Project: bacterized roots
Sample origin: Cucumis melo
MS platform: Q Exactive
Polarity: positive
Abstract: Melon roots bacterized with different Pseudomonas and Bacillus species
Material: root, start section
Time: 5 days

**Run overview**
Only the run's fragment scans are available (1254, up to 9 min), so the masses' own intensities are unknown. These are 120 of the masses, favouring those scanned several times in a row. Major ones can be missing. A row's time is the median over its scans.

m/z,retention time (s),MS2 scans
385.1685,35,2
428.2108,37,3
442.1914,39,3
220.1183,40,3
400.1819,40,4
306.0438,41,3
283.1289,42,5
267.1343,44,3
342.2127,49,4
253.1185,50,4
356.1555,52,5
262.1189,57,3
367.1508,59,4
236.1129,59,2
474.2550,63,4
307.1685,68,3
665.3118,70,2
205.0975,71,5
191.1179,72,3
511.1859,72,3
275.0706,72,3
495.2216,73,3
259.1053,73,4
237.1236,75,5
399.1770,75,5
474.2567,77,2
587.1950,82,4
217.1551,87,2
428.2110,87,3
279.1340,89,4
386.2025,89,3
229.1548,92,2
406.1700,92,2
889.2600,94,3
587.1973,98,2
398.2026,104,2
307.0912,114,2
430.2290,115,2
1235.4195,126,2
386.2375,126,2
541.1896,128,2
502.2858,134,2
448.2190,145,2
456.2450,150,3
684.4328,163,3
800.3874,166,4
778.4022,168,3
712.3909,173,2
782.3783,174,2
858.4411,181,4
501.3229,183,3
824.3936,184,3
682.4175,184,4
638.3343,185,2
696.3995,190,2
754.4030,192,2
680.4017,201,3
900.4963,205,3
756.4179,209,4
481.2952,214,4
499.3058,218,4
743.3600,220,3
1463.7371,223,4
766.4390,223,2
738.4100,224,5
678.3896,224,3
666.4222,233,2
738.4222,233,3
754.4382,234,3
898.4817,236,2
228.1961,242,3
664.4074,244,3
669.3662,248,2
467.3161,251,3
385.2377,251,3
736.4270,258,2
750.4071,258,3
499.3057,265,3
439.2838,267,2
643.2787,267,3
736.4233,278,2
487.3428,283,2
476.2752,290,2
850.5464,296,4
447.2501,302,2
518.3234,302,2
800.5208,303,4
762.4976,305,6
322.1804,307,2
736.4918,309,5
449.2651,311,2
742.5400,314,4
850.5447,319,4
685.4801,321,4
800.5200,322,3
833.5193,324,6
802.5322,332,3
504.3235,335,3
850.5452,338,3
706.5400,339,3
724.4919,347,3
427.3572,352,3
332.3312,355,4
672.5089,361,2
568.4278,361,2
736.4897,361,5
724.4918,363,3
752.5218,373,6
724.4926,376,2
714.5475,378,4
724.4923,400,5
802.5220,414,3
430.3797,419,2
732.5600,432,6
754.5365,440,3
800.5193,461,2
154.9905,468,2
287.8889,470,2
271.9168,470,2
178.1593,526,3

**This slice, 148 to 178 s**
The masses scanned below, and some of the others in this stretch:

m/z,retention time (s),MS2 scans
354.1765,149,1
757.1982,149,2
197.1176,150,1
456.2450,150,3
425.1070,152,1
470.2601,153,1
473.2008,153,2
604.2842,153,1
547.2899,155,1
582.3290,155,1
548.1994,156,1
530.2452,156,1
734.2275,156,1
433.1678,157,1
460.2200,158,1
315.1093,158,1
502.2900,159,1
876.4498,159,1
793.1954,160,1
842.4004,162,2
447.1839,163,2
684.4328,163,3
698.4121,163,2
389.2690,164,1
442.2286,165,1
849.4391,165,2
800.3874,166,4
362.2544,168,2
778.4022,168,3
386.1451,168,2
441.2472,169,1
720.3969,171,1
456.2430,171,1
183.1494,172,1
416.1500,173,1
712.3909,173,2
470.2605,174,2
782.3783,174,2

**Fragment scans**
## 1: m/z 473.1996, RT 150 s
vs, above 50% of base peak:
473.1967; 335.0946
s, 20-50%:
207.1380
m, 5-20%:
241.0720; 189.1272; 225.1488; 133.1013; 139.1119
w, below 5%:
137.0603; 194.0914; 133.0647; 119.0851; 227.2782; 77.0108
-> Fragments with one fitting formula: 139.1119 C9H15O+, 137.0603 C8H9O2+, 133.1013 C10H13+, 119.0851 C9H11+.

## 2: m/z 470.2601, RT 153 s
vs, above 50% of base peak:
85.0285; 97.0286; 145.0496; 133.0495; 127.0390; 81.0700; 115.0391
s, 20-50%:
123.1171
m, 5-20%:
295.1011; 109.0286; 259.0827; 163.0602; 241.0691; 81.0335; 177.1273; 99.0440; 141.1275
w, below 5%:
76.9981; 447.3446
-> Ion C20H40NO11+, likely [M+NH4]+ of C20H36O11; structure open. Estimated probability 0.95.
Peak formulas, by exact mass: m/z 81.0335 C5H5O+; m/z 81.0700 C6H9+; m/z 85.0285 C4H5O2+; m/z 97.0286 C5H5O2+; m/z 99.0440 C5H7O2+; m/z 109.0286 C6H5O2+; m/z 115.0391 C5H7O3+; m/z 123.1171 C9H15+; m/z 127.0390 C6H7O3+; m/z 133.0495 C5H9O4+; m/z 141.1275 C9H17O+; m/z 145.0496 C6H9O4+; m/z 163.0602 C6H11O5+; m/z 177.1273 C12H17O+

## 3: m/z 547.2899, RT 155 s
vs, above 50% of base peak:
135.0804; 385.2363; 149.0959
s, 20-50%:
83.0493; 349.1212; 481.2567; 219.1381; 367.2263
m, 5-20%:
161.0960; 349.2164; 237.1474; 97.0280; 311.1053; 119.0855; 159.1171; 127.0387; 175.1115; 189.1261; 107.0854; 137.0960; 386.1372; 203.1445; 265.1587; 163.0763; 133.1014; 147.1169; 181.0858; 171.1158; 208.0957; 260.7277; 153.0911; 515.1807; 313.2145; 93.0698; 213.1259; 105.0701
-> Ion formula C30H43O9+; adduct and structure open. Estimated probability 0.97. Likely class: Steroids and steroid derivatives.
Ranked candidates for C30H44O10 [M+H-H2O]+: CC(=O)C1C(O)CC2(C)C3CC=C4C(CC(OC5OC(CO)C(O)C(O)C5O)C(=O)C4(C)C)C3(C)C(=O)CC12C (25%); other (75%)
Peak formulas, by exact mass: m/z 83.0493 C5H7O+; m/z 93.0698 C7H9+; m/z 97.0280 C5H5O2+; m/z 105.0701 C8H9+; m/z 107.0854 C8H11+; m/z 119.0855 C9H11+; m/z 127.0387 C6H7O3+; m/z 133.1014 C10H13+; m/z 135.0804 C9H11O+; m/z 137.0960 C9H13O+; m/z 147.1169 C11H15+; m/z 149.0959 C10H13O+; m/z 153.0911 C9H13O2+; m/z 159.1171 C12H15+; m/z 161.0960 C11H13O+; m/z 163.0763 C10H11O2+; m/z 175.1115 C12H15O+; m/z 181.0858 C10H13O3+; m/z 219.1381 C14H19O2+; m/z 265.1587 C19H21O+; m/z 349.2164 C24H29O2+ loss of C6H14O7; m/z 367.2263 C24H31O3+ loss of C6H12O6; m/z 385.2363 C24H33O4+ loss of C6H10O5; m/z 481.2567 C29H37O6+

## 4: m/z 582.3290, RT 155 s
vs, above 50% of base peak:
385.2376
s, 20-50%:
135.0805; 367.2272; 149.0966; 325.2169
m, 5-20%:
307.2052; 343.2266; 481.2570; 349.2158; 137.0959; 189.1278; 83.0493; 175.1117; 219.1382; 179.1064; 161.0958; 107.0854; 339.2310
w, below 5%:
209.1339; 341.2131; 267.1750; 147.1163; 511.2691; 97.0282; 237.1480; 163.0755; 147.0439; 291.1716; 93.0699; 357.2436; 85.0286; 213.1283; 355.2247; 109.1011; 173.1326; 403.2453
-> [M+NH4]+ of C30H44O10; a weak lead is CC(=O)C1C(O)CC2(C)C3CC=C4C(CC(OC5OC(CO)C(O)C(O)C5O)C(=O)C4(C)C)C3(C)C(=O)CC12C or something close to it. Estimated probability 0.51. Likely class: Steroids and steroid derivatives.
Ranked candidates for C30H44O10 [M+NH4]+: CC(=O)C1C(O)CC2(C)C3CC=C4C(CC(OC5OC(CO)C(O)C(O)C5O)C(=O)C4(C)C)C3(C)C(=O)CC12C (39%); other (61%)
Peak formulas, by exact mass: m/z 83.0493 C5H7O+; m/z 97.0282 C5H5O2+; m/z 107.0854 C8H11+; m/z 135.0805 C9H11O+; m/z 137.0959 C9H13O+; m/z 147.1163 C11H15+; m/z 149.0966 C10H13O+; m/z 161.0958 C11H13O+; m/z 175.1117 C12H15O+; m/z 179.1064 C11H15O2+; m/z 189.1278 C13H17O+; m/z 219.1382 C14H19O2+; m/z 267.1750 C19H23O+; m/z 307.2052 C22H27O+; m/z 325.2169 C22H29O2+; m/z 339.2310 C23H31O2+; m/z 343.2266 C22H31O3+; m/z 385.2376 C24H33O4+ loss of C6H15NO6; m/z 481.2570 C29H37O6+; m/z 511.2691 C30H39O7+

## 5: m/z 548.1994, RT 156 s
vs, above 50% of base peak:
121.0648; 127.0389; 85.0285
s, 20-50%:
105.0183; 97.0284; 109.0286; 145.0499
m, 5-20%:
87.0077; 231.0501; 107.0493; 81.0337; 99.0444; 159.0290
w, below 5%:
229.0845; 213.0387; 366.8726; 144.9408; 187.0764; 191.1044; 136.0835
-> Fragments with one fitting formula: 159.0290 C6H7O5+, 127.0389 C6H7O3+, 121.0648 C8H9O+, 109.0286 C6H5O2+, 107.0493 C7H7O+, 105.0183 C3H5O4+, 99.0444 C5H7O2+, 97.0284 C5H5O2+, 87.0077 C3H3O3+, 85.0285 C4H5O2+, 81.0337 C5H5O+. Candidate ion formulas, none certain: C23H34NO14+, score 0.32.

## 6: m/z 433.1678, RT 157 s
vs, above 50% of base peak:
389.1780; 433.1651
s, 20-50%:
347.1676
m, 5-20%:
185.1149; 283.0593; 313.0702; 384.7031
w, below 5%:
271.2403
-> Precursor loses CO2 to 389.1780, C3H2O3 to 347.1676. Candidate ion formulas, none certain: C23H29O6S+, score 0.30.

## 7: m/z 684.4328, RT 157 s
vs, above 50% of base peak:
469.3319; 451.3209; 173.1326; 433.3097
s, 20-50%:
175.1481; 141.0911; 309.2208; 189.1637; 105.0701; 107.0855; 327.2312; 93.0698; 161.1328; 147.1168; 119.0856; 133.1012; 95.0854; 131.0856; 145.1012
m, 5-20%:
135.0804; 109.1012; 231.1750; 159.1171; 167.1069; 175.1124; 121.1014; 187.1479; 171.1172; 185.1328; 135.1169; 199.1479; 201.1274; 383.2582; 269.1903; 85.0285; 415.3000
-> Ion C36H62NO11+, likely [M+NH4]+ of C36H58O11; structure open. Estimated probability 0.94.
Peak formulas, by exact mass: m/z 85.0285 C4H5O2+; m/z 93.0698 C7H9+; m/z 95.0854 C7H11+; m/z 105.0701 C8H9+; m/z 107.0855 C8H11+; m/z 109.1012 C8H13+; m/z 119.0856 C9H11+; m/z 121.1014 C9H13+; m/z 131.0856 C10H11+; m/z 133.1012 C10H13+; m/z 135.0804 C9H11O+; m/z 135.1169 C10H15+; m/z 141.0911 C8H13O2+; m/z 145.1012 C11H13+; m/z 147.1168 C11H15+; m/z 159.1171 C12H15+; m/z 161.1328 C12H17+; m/z 167.1069 C10H15O2+; m/z 171.1172 C13H15+; m/z 173.1326 C13H17+; m/z 175.1124 C12H15O+; m/z 175.1481 C13H19+; m/z 185.1328 C14H17+; m/z 187.1479 C14H19+; m/z 189.1637 C14H21+; m/z 199.1479 C15H19+; m/z 201.1274 C14H17O+; m/z 231.1750 C16H23O+; m/z 269.1903 C19H25O+; m/z 309.2208 C22H29O+; m/z 327.2312 C22H31O2+

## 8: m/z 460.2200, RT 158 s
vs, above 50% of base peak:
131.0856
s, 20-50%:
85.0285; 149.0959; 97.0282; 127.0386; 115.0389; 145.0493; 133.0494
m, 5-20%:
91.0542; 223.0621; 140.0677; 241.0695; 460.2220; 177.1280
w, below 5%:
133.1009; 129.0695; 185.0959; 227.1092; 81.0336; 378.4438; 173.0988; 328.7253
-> Fragments with one fitting formula: 149.0959 C10H13O+, 131.0856 C10H11+, 115.0389 C5H7O3+, 97.0282 C5H5O2+, 91.0542 C7H7+, 85.0285 C4H5O2+. Candidate ion formulas, none certain: C22H38NO5S2+, score 0.10. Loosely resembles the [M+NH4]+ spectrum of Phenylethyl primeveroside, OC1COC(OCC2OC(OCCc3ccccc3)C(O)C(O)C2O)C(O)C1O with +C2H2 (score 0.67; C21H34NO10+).

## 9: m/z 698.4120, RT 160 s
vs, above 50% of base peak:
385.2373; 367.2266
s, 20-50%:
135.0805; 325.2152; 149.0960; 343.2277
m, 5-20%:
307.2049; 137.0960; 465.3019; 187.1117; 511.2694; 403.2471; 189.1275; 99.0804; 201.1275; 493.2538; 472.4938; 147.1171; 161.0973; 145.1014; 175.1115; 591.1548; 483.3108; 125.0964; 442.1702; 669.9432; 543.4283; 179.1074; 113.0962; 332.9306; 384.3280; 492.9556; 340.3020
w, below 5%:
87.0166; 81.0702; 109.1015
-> Ion C36H60NO12+, likely [M+NH4]+ of C36H56O12; structure open. Estimated probability 0.95. Likely class: Steroids and steroid derivatives.
Ranked candidates for C36H56O12 [M+NH4]+: CC(C)(O)C=CC(O)C(C)(O)C1C(O)CC2(C)C3CC=C4C(CC(OC5OC(CO)C(O)C(O)C5O)C(=O)C4(C)C)C3(C)C(=O)CC12C (in silico) (11%); other (89%)
Peak formulas, by exact mass: m/z 81.0702 C6H9+; m/z 99.0804 C6H11O+; m/z 109.1015 C8H13+; m/z 113.0962 C7H13O+; m/z 125.0964 C8H13O+; m/z 135.0805 C9H11O+; m/z 137.0960 C9H13O+; m/z 145.1014 C11H13+; m/z 147.1171 C11H15+; m/z 149.0960 C10H13O+; m/z 175.1115 C12H15O+; m/z 179.1074 C11H15O2+; m/z 187.1117 C13H15O+; m/z 189.1275 C13H17O+; m/z 201.1275 C14H17O+; m/z 307.2049 C22H27O+; m/z 325.2152 C22H29O2+; m/z 343.2277 C22H31O3+; m/z 367.2266 C24H31O3+; m/z 385.2373 C24H33O4+; m/z 403.2471 C24H35O5+; m/z 442.1702 C20H28NO10+

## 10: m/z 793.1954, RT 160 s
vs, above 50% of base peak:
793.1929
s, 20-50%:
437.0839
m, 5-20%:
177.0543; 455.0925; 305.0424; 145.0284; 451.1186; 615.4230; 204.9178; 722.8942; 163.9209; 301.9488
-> Ion C37H38NaO18+, likely [M+Na]+ of C37H38O18; structure open. Estimated probability 0.92. Likely class: Flavonoids.
Ranked candidates for C37H38O18 [M+Na]+: 2''-O-(6-feruloylglucosyl)isovitexin, COc1cc(C=CC(=O)OCC2OC(OC3C(c4c(O)cc5oc(-c6ccc(O)cc6)cc(=O)c5c4O)OC(CO)C(O)C3O)C(O)C(O)C2O)ccc1O (27%); 6'''-Feruloylsaponarin, COc1cc(C=CC(=O)OCC2OC(Oc3cc4oc(-c5ccc(O)cc5)cc(=O)c4c(O)c3C3OC(CO)C(O)C(O)C3O)C(O)C(O)C2O)ccc1O (12%); other (61%)
Peak formulas, by exact mass: m/z 145.0284 C9H5O2+; m/z 177.0543 C10H9O3+; m/z 305.0424 C16H10NaO5+; m/z 437.0839 C21H18NaO9+; m/z 451.1186 C28H19O6+; m/z 793.1929 precursor

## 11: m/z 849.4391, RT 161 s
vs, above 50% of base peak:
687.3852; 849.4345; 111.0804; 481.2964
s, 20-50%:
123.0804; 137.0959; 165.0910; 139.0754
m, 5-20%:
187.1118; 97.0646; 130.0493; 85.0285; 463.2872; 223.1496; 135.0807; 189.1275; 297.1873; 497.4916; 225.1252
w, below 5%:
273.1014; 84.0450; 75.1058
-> Precursor loses C6H10O5 to 687.3852. Fragments with one fitting formula: 137.0959 C9H13O+, 135.0807 C9H11O+, 123.0804 C8H11O+, 111.0804 C7H11O+, 97.0646 C6H9O+, 85.0285 C4H5O2+.

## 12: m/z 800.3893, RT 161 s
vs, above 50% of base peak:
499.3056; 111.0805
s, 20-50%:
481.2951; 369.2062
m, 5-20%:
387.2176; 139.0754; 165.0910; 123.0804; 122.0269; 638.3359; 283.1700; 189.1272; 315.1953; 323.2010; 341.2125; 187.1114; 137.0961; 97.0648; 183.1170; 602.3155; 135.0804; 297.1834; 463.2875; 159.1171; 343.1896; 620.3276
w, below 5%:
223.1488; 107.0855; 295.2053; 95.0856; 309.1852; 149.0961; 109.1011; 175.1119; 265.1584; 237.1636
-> Ion C39H62NO14S+, likely [M+H]+ of C39H61NO14S; structure open. Estimated probability 0.76. Likely class: Steroids and steroid derivatives.
Ranked candidates for C39H61NO14S [M+H]+: CC1(C)C(=O)C(OC2OC(CO)C(O)C(O)C2O)CC2C1=CCC1C2(C)C(=O)CC2(C)C(C(C)(O)C(=O)CC(SCC(N)C(=O)O)C(C)(C)O)C(O)CC12C (in silico) (14%); other (86%)
Peak formulas, by exact mass: m/z 95.0856 C7H11+; m/z 97.0648 C6H9O+; m/z 107.0855 C8H11+; m/z 109.1011 C8H13+; m/z 111.0805 C7H11O+; m/z 122.0269 C3H8NO2S+; m/z 123.0804 C8H11O+; m/z 135.0804 C9H11O+; m/z 137.0961 C9H13O+; m/z 139.0754 C8H11O2+; m/z 149.0961 C10H13O+; m/z 159.1171 C12H15+; m/z 165.0910 C10H13O2+; m/z 175.1119 C12H15O+; m/z 183.1170 C14H15+; m/z 187.1114 C13H15O+; m/z 189.1272 C13H17O+; m/z 223.1488 C17H19+; m/z 237.1636 C18H21+; m/z 265.1584 C19H21O+; m/z 283.1700 C19H23O2+; m/z 295.2053 C21H27O+; m/z 309.1852 C21H25O2+; m/z 315.1953 C20H27O3+; m/z 323.2010 C22H27O2+; m/z 341.2125 C22H29O3+; m/z 343.1896 C21H27O4+; m/z 369.2062 C23H29O4+; m/z 387.2176 C23H31O5+; m/z 463.2875 C27H43O4S+; m/z 481.2951 C30H41O5+; m/z 499.3056 C30H43O6+; m/z 638.3359 C33H52NO9S+ loss of C6H10O5

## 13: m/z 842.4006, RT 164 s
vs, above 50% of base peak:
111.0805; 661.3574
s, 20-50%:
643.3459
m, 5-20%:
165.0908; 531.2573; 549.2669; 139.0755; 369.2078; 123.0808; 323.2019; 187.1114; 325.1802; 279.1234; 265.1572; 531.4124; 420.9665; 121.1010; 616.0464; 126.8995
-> Fragments with one fitting formula: 123.0808 C8H11O+, 121.1010 C9H13+, 111.0805 C7H11O+.

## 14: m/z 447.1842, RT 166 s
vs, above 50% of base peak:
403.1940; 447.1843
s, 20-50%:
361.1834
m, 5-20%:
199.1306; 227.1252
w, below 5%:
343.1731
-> Ion C18H32NaO11+, likely [M+Na]+ of C18H32O11; structure open. Estimated probability 0.95.
Peak formulas, by exact mass: m/z 199.1306 C9H20NaO3+; m/z 227.1252 C10H20NaO4+; m/z 343.1731 C15H28NaO7+ loss of C3H4O4; m/z 361.1834 C15H30NaO8+ loss of C3H2O3; m/z 403.1940 C17H32NaO9+ loss of CO2; m/z 447.1843 precursor

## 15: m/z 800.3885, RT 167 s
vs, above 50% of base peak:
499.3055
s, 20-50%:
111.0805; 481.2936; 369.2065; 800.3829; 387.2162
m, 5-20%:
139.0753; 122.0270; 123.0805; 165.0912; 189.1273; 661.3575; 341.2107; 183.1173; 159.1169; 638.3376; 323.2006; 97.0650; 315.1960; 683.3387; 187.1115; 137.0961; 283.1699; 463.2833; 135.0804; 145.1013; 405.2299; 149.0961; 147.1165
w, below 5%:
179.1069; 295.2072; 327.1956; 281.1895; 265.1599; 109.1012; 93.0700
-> Best ion formula, uncertain: C39H62NO14S+. Estimated probability 0.53.
Peak formulas, by exact mass: m/z 97.0650 C6H9O+; m/z 111.0805 C7H11O+; m/z 122.0270 C3H8NO2S+; m/z 123.0805 C8H11O+; m/z 135.0804 C9H11O+; m/z 137.0961 C9H13O+; m/z 139.0753 C8H11O2+; m/z 145.1013 C11H13+; m/z 147.1165 C11H15+; m/z 149.0961 C10H13O+; m/z 159.1169 C12H15+; m/z 165.0912 C10H13O2+; m/z 179.1069 C11H15O2+; m/z 183.1173 C14H15+; m/z 187.1115 C13H15O+; m/z 189.1273 C13H17O+; m/z 281.1895 C20H25O+; m/z 283.1699 C19H23O2+; m/z 315.1960 C20H27O3+; m/z 323.2006 C22H27O2+; m/z 327.1956 C21H27O3+; m/z 341.2107 C22H29O3+; m/z 369.2065 C23H29O4+; m/z 387.2162 C23H31O5+; m/z 405.2299 C20H37O6S+; m/z 463.2833 C30H39O4+; m/z 481.2936 C30H41O5+; m/z 499.3055 C30H43O6+; m/z 661.3575 C36H53O11+ loss of C3H9NO3S; m/z 800.3829 precursor

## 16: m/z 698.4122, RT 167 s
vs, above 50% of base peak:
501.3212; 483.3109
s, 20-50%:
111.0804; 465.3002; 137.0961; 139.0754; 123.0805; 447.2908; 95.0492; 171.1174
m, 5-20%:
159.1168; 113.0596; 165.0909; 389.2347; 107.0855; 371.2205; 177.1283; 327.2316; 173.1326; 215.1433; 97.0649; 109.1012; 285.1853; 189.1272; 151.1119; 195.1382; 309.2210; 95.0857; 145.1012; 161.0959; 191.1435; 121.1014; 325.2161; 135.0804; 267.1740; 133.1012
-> [M+NH4]+ of C36H56O12; a weak lead is CC(C)(O)C=CC(=O)C(C)(O)C1C(O)CC2(C)C3CC=C4C(CC(OC5OC(CO)C(O)C(O)C5O)C(O)C4(C)C)C3(C)C(=O)CC12C or something close to it. Estimated probability 0.51. Likely class: Steroids and steroid derivatives.
Peak formulas, by exact mass: m/z 95.0492 C6H7O+; m/z 95.0857 C7H11+; m/z 97.0649 C6H9O+; m/z 107.0855 C8H11+; m/z 109.1012 C8H13+; m/z 111.0804 C7H11O+; m/z 113.0596 C6H9O2+; m/z 121.1014 C9H13+; m/z 123.0805 C8H11O+; m/z 133.1012 C10H13+; m/z 135.0804 C9H11O+; m/z 137.0961 C9H13O+; m/z 139.0754 C8H11O2+; m/z 145.1012 C11H13+; m/z 151.1119 C10H15O+; m/z 159.1168 C12H15+; m/z 161.0959 C11H13O+; m/z 165.0909 C10H13O2+; m/z 171.1174 C13H15+; m/z 173.1326 C13H17+; m/z 177.1283 C12H17O+; m/z 189.1272 C13H17O+; m/z 191.1435 C13H19O+; m/z 195.1382 C12H19O2+; m/z 215.1433 C15H19O+; m/z 267.1740 C19H23O+; m/z 285.1853 C19H25O2+; m/z 309.2210 C22H29O+; m/z 325.2161 C22H29O2+; m/z 327.2316 C22H31O2+; m/z 371.2205 C23H31O4+; m/z 501.3212 C30H45O6+ loss of C6H15NO6

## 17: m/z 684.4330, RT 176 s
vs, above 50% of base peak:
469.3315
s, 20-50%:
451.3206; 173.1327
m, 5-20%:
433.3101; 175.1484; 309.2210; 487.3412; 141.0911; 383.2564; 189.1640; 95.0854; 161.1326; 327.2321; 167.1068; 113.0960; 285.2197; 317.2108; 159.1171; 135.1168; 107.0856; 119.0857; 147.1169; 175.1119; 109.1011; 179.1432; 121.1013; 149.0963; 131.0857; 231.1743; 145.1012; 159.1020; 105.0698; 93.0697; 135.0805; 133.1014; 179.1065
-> Ion C36H62NO11+, likely [M+NH4]+ of C36H58O11; structure open. Some main peaks are unassigned, so the spectrum may be mixed.

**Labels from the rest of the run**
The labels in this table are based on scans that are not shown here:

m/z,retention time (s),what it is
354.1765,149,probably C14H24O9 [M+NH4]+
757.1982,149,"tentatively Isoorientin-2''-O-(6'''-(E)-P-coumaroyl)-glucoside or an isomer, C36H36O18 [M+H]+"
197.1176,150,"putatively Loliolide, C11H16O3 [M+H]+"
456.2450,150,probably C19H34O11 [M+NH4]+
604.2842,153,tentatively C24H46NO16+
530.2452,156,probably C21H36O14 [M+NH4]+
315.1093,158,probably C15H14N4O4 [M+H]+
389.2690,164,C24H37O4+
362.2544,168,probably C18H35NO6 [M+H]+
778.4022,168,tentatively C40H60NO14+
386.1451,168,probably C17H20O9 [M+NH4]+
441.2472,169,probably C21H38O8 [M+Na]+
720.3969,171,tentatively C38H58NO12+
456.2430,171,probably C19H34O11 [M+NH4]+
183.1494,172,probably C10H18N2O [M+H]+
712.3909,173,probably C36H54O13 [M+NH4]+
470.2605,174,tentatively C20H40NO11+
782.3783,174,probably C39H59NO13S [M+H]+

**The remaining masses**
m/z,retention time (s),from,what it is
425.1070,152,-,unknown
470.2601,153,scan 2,probably C20H36O11 [M+NH4]+
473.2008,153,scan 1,unknown
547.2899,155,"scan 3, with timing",probably [M+H-H2O]+ of the molecule that gives 582.3290 (C30H44O10)
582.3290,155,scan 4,"tentatively CC(=O)C1C(O)CC2(C)C3CC=C4C(CC(OC5OC(CO)C(O)C(O)C5O)C(=O)C4(C)C)C3(C)C(=O)CC12C or an isomer, C30H44O10 [M+NH4]+"
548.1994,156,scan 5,unknown
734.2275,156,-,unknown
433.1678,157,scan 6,unknown
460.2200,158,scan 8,unknown
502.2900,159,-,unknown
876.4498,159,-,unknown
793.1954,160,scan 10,probably C37H38O18 [M+Na]+
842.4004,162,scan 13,unknown
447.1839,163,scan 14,probably C18H32O11 [M+Na]+
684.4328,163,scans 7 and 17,probably C36H58O11 [M+NH4]+
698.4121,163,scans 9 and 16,"tentatively CC(C)(O)C=CC(=O)C(C)(O)C1C(O)CC2(C)C3CC=C4C(CC(OC5OC(CO)C(O)C(O)C5O)C(O)C4(C)C)C3(C)C(=O)CC12C or an isomer, C36H56O12 [M+NH4]+"
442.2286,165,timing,probably [M+NH4]+ of the molecule that gives 447.1839 (C18H32O11)
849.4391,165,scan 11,unknown
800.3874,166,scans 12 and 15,probably C39H61NO14S [M+H]+
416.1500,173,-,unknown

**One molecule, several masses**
- At 155 s, 2 masses probably come from one molecule, tentatively CC(=O)C1C(O)CC2(C)C3CC=C4C(CC(OC5OC(CO)C(O)C(O)C5O)C(=O)C4(C)C)C3(C)C(=O)CC12C or an isomer (C30H44O10): 582.3290 [M+NH4]+ and 547.2899 [M+H-H2O]+.
- At 163 s, 2 masses probably come from one molecule, C18H32O11: 447.1839 [M+Na]+ and 442.2286 [M+NH4]+.